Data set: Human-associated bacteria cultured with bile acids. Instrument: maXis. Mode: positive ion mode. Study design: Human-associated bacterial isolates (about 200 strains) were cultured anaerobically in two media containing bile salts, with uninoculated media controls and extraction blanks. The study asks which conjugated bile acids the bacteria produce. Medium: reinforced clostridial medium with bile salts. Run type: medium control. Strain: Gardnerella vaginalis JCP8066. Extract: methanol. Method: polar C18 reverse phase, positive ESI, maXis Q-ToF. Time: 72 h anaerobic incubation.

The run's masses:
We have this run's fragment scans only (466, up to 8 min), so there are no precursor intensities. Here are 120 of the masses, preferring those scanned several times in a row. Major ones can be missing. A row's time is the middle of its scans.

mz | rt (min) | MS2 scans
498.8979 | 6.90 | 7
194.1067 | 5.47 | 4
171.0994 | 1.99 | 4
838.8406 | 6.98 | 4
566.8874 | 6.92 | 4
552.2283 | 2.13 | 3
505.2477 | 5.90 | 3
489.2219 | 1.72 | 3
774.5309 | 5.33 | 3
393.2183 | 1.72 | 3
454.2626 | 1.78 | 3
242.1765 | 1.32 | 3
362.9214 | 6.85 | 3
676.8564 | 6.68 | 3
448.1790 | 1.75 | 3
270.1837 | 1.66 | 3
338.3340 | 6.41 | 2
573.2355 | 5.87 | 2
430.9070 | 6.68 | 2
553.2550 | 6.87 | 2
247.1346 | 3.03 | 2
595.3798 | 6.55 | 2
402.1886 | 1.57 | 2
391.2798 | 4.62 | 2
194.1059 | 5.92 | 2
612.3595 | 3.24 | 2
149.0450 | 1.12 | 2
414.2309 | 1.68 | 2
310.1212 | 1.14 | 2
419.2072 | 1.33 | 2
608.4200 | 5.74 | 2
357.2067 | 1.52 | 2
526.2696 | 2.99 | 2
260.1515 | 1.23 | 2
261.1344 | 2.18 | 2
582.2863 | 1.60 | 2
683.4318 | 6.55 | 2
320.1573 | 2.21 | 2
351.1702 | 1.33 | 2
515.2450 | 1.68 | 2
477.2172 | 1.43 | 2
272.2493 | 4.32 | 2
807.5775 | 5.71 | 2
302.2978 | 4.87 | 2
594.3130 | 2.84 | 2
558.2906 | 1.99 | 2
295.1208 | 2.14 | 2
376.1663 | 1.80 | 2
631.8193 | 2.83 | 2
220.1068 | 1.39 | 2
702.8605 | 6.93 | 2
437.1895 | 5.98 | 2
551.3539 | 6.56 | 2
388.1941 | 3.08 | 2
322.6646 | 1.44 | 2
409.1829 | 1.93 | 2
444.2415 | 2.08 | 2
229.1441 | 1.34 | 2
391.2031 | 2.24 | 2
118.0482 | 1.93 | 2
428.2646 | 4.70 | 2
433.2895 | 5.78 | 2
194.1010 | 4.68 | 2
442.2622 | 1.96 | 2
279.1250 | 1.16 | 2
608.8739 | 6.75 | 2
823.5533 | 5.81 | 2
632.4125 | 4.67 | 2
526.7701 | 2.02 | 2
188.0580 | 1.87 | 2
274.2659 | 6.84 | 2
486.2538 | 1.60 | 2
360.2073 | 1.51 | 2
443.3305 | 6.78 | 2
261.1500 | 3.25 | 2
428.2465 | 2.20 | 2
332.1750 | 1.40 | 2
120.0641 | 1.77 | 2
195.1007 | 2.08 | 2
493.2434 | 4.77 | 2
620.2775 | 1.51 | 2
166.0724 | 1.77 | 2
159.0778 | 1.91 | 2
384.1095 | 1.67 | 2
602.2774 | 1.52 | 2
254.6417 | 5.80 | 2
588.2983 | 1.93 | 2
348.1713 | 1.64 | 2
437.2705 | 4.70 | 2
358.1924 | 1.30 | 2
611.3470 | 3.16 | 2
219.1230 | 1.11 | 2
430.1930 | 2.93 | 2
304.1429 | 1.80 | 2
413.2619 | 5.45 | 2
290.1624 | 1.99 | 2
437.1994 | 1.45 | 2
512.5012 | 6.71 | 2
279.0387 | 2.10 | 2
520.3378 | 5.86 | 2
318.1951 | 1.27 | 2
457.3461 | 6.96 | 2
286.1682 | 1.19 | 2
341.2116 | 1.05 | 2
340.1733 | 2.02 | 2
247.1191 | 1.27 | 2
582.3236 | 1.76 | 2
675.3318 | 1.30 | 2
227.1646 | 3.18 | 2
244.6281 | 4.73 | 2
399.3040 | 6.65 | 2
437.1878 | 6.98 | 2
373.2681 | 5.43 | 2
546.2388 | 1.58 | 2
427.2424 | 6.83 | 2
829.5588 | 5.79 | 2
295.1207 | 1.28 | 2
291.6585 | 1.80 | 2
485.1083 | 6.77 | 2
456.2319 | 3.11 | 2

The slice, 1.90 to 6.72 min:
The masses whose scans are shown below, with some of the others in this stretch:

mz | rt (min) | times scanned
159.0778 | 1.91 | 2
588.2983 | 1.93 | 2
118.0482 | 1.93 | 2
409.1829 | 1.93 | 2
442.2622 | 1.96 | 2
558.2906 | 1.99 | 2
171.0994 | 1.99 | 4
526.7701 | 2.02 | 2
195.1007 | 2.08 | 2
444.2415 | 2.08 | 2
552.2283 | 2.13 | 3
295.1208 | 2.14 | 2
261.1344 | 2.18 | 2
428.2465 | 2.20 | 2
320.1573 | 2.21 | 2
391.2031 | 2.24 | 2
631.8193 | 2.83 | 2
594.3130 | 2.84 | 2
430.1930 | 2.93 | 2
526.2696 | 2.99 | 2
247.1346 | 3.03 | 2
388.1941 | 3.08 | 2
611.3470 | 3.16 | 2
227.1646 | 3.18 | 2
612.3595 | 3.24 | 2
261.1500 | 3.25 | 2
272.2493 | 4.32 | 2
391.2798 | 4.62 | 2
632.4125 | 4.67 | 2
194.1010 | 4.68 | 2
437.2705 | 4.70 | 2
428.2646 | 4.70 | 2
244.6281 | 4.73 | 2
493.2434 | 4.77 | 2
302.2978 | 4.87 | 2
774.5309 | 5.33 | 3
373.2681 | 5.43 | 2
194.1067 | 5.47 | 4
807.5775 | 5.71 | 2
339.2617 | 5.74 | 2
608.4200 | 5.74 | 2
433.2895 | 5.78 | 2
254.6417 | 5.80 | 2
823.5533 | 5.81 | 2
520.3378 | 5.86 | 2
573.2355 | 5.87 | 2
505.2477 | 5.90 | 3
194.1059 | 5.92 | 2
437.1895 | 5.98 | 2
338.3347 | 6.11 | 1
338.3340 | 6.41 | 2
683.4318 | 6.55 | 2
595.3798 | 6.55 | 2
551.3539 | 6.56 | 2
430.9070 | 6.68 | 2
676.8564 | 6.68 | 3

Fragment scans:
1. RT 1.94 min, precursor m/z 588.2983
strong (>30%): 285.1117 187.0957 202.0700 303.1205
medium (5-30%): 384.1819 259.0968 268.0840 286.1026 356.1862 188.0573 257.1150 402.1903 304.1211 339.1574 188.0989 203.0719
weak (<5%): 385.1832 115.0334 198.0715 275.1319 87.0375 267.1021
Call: Tentative composition C24H42N7O10+. A better scan would help confirm this.
Fragment ions:
303.1205 C13H15N6O3+
286.1026 C11H16N3O6+
267.1021 C17H15O3+
257.1150 C12H13N6O+
202.0700 C8H12NO5+
198.0715 C4H12N3O6+
188.0573 C8H6N5O+
187.0957 C9H15O4+

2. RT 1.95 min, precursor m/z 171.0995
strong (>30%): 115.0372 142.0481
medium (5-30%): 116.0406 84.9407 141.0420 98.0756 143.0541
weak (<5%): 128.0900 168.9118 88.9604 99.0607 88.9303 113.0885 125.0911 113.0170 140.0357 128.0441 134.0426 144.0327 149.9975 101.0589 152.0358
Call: Likely formula C7H16O3 ([M+Na]+, ion C7H16NaO3+).
Fragment ions:
115.0372 C3H8NaO3+ (C4H8 lost)
Structure candidates for C7H16O3 [M+Na]+, most likely first:
3-[(2-methylpropan-2-yl)oxy]propane-1,2-diol, CC(C)(C)OCC(O)CO, p=0.29
2-[(2-methylpropan-2-yl)oxy]propane-1,3-diol, CC(C)(C)OC(CO)CO, p=0.06
none of these, p=0.65

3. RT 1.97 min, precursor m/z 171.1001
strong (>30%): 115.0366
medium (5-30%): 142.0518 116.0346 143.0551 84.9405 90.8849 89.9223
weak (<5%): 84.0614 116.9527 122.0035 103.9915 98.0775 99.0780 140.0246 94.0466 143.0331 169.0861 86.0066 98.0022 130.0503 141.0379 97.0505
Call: Tentative composition C7H16NaO3+. A better scan would help confirm this.
Fragment ions:
115.0366 C3H8NaO3+ (C4H8 lost)
Structure candidates for C7H16O3 [M+Na]+, most likely first:
3-[(2-methylpropan-2-yl)oxy]propane-1,2-diol, CC(C)(C)OCC(O)CO, p=0.18
2-[(2-methylpropan-2-yl)oxy]propane-1,3-diol, CC(C)(C)OC(CO)CO, p=0.04
none of these, p=0.78

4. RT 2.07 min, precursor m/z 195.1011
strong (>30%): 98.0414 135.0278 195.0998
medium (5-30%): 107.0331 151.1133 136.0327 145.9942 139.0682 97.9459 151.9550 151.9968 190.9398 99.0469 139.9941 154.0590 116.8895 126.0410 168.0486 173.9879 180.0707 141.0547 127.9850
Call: Low-mass fragments fit 141.0547 C7H9O3+.

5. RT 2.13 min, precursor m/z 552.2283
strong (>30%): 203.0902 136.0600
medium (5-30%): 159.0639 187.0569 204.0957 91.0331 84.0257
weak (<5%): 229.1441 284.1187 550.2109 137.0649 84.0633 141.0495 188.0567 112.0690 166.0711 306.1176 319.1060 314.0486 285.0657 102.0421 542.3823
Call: Tentative composition C23H38NO14+. A better scan would help confirm this.
Fragment ions:
229.1441 C12H21O4+
203.0902 C9H15O5+
136.0600 C4H10NO4+

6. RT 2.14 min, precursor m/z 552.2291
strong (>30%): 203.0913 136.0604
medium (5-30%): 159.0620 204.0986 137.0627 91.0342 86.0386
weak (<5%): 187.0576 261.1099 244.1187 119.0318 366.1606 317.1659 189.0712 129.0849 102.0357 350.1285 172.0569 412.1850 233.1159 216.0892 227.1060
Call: Tentative composition C23H38NO14+. A better scan would help confirm this.
Fragment ions:
244.1187 C11H18NO5+
203.0913 C9H15O5+
136.0604 C4H10NO4+

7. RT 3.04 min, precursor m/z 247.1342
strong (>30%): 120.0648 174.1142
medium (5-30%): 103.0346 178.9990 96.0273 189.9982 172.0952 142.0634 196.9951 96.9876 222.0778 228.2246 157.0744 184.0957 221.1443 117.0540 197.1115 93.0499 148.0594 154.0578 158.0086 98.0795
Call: Low-mass fragments fit 117.0540 C5H9O3+.

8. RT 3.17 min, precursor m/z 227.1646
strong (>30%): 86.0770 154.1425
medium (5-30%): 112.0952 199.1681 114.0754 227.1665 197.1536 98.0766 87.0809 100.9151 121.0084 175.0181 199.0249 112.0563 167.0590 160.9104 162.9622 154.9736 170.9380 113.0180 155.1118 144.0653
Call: Precursor loses CH2O to 197.1536.

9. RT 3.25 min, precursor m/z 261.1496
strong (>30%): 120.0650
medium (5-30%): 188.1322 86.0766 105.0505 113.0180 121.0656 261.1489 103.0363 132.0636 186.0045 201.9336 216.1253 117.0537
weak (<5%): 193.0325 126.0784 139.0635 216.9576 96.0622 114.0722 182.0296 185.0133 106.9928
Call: Low-mass fragments fit 117.0537 C5H9O3+.

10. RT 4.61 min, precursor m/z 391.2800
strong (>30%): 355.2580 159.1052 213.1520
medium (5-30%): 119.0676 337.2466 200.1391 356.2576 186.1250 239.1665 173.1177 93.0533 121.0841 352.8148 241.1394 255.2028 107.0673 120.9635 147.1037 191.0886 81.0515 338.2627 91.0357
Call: Precursor loses 2 H2O to 355.2580, 3 H2O to 337.2466. Low-mass fragments fit 173.1177 C9H17O3+. Candidate ion formulas, none certain: C19H39N2O6+ 0.09.

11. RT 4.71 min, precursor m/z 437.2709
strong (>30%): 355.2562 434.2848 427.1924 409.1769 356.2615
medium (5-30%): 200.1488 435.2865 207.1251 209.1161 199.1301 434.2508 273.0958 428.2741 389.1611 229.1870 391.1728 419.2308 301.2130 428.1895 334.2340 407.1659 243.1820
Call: Tentative composition C25H41O4S+. A better scan would help confirm this. Some main peaks are unassigned, so the spectrum may be mixed.

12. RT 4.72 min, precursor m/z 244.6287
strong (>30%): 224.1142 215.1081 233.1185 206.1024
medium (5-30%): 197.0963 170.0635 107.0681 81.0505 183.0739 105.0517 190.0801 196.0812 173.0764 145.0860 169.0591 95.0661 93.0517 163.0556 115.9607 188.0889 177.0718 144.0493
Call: Unassigned.

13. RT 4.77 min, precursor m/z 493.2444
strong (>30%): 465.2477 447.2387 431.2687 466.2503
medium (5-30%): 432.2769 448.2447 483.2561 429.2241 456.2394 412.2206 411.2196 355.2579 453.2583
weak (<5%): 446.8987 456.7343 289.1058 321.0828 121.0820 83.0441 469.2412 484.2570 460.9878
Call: Tentative composition C27H33N4O5+. A better scan would help confirm this.
Fragment ions:
465.2477 C26H33N4O4+ (CO lost)
447.2387 C26H31N4O3+ (CH2O2 lost)
429.2241 C23H31N3O5+•
412.2206 C23H30N3O4+ (C4H3NO lost)
411.2196 C26H27N4O+

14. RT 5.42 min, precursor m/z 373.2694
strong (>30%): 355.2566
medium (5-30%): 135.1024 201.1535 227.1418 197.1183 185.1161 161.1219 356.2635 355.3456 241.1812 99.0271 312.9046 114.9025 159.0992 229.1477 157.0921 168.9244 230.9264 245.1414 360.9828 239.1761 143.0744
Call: Tentative composition C19H37N2O5+.

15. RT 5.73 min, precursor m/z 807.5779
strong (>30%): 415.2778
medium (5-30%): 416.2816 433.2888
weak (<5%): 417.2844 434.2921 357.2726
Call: Tentative composition C48H80NaO8+. A better scan would help confirm this.

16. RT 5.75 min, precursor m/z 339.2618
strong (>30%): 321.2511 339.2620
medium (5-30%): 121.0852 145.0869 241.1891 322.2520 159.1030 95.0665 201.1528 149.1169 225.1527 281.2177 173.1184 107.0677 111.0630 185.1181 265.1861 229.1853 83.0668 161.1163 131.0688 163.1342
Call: Precursor loses H2O to 321.2511. Low-mass fragments fit 149.1169 C7H17O3+, 121.0852 C5H13O3+.

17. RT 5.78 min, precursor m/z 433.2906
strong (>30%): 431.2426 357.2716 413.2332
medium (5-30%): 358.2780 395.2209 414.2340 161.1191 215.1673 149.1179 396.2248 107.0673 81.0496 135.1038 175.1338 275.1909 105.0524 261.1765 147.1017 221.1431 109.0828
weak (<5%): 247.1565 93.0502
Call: Low-mass fragments fit 149.1179 C7H17O3+, 147.1017 C7H15O3+.

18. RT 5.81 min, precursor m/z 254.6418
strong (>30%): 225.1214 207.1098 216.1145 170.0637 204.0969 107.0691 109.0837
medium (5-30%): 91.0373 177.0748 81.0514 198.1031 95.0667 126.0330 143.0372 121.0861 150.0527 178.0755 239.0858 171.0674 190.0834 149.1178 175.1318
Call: Not annotated.

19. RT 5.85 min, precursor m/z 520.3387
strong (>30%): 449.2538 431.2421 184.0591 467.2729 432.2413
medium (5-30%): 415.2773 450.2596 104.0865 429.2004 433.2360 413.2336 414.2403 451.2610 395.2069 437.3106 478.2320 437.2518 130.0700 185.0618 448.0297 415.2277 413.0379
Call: Tentatively the lipid LPC 18:2 (C26H50NO7P, [M+H]+). A better scan would help confirm this.
Fragment ions:
433.2360 C21H38O7P+ (C5H13N lost)
431.2421 C21H38NO6P+•

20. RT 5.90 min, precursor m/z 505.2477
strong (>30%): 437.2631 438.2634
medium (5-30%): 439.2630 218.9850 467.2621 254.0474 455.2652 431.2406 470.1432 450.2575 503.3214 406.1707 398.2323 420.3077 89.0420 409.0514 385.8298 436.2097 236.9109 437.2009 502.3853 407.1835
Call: Tentative composition C25H37N4O5S+. A better scan would help confirm this. Some main peaks are unassigned, so the spectrum may be mixed.

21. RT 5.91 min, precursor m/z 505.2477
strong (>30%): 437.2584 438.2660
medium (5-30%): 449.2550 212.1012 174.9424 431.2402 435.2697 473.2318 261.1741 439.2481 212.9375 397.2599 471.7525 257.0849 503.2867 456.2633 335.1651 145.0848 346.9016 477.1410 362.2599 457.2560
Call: Tentatively Velusetrag, CC(C)n1c(=O)c(C(=O)NC2CC3CCC(C2)N3CC(O)CN(C)S(C)(=O)=O)cc2ccccc21 (C25H36N4O5S, [M+H]+). A better scan would help confirm this.
Fragment ions:
431.2402 C23H33N3O5+•
397.2599 C23H33N4O2+
362.2599 C24H32N3+
261.1741 C11H25N4OS+
Structure candidates for C25H36N4O5S [M+H]+, most likely first:
Velusetrag, CC(C)n1c(=O)c(C(=O)NC2CC3CCC(C2)N3CC(O)CN(C)S(C)(=O)=O)cc2ccccc21, p=0.68
none of these, p=0.32

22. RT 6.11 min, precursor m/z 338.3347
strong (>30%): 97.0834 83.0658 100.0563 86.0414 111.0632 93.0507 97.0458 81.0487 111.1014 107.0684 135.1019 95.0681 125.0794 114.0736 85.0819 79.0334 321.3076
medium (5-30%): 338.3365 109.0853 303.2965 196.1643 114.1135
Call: Precursor loses NH3 to 321.3076, H2O + NH3 to 303.2965. Low-mass fragments fit 135.1019 C6H15O3+.

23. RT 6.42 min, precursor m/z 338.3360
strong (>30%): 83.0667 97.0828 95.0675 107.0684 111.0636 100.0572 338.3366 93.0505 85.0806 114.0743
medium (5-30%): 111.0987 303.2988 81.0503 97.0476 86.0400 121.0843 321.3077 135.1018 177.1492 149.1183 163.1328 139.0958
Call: Precursor loses H2O + NH3 to 303.2988. Low-mass fragments fit 135.1018 C6H15O3+.

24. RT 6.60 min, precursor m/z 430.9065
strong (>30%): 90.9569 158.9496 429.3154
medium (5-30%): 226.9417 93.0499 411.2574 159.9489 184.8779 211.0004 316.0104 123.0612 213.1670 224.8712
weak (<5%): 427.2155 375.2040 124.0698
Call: Reads as inorganic or metal-containing ion.

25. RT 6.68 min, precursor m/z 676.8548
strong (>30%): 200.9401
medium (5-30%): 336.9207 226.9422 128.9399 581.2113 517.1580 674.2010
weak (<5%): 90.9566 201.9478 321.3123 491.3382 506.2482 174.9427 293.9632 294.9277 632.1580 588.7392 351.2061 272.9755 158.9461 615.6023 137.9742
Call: Reads as inorganic or metal-containing ion.

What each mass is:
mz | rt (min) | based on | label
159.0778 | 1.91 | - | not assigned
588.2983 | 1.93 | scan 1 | tentatively C24H42N7O10+
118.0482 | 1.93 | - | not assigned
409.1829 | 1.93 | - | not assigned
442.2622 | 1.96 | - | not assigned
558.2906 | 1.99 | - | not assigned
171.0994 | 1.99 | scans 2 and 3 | probably C7H16O3 [M+Na]+
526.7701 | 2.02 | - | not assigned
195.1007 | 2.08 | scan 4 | not assigned
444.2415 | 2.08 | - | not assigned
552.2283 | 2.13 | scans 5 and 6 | tentatively C23H38NO14+
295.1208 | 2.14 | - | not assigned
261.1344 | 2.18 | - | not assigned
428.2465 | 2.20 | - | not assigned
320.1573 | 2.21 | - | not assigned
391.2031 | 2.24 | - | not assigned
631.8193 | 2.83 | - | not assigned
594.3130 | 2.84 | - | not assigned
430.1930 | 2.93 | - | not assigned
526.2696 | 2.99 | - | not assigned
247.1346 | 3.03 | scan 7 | not assigned
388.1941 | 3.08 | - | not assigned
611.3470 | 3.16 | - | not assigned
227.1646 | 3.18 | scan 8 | not assigned
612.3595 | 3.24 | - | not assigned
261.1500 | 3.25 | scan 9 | not assigned
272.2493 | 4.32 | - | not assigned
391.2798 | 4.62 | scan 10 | not assigned
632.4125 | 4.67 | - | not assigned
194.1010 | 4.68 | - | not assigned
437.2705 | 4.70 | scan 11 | tentatively C25H41O4S+ (the spectrum may be mixed)
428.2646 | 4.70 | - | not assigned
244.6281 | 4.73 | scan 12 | not assigned
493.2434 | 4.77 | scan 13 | tentatively C27H33N4O5+
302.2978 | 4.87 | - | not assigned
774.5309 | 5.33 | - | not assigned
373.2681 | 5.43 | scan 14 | tentatively C19H37N2O5+
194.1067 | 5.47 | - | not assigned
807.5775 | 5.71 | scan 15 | tentatively C48H80NaO8+
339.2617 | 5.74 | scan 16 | not assigned
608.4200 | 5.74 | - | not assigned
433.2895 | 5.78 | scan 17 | not assigned
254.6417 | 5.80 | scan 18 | not assigned
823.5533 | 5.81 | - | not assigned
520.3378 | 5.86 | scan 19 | tentatively LPC 18:2, C26H50NO7P [M+H]+
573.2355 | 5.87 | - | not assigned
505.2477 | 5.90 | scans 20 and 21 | tentatively Velusetrag, C25H36N4O5S [M+H]+
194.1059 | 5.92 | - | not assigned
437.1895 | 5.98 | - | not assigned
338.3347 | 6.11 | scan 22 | not assigned
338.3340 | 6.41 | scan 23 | not assigned
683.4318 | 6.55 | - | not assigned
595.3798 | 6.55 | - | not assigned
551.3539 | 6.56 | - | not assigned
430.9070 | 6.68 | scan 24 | probably an inorganic or metal-containing ion
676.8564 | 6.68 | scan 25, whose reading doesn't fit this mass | not assigned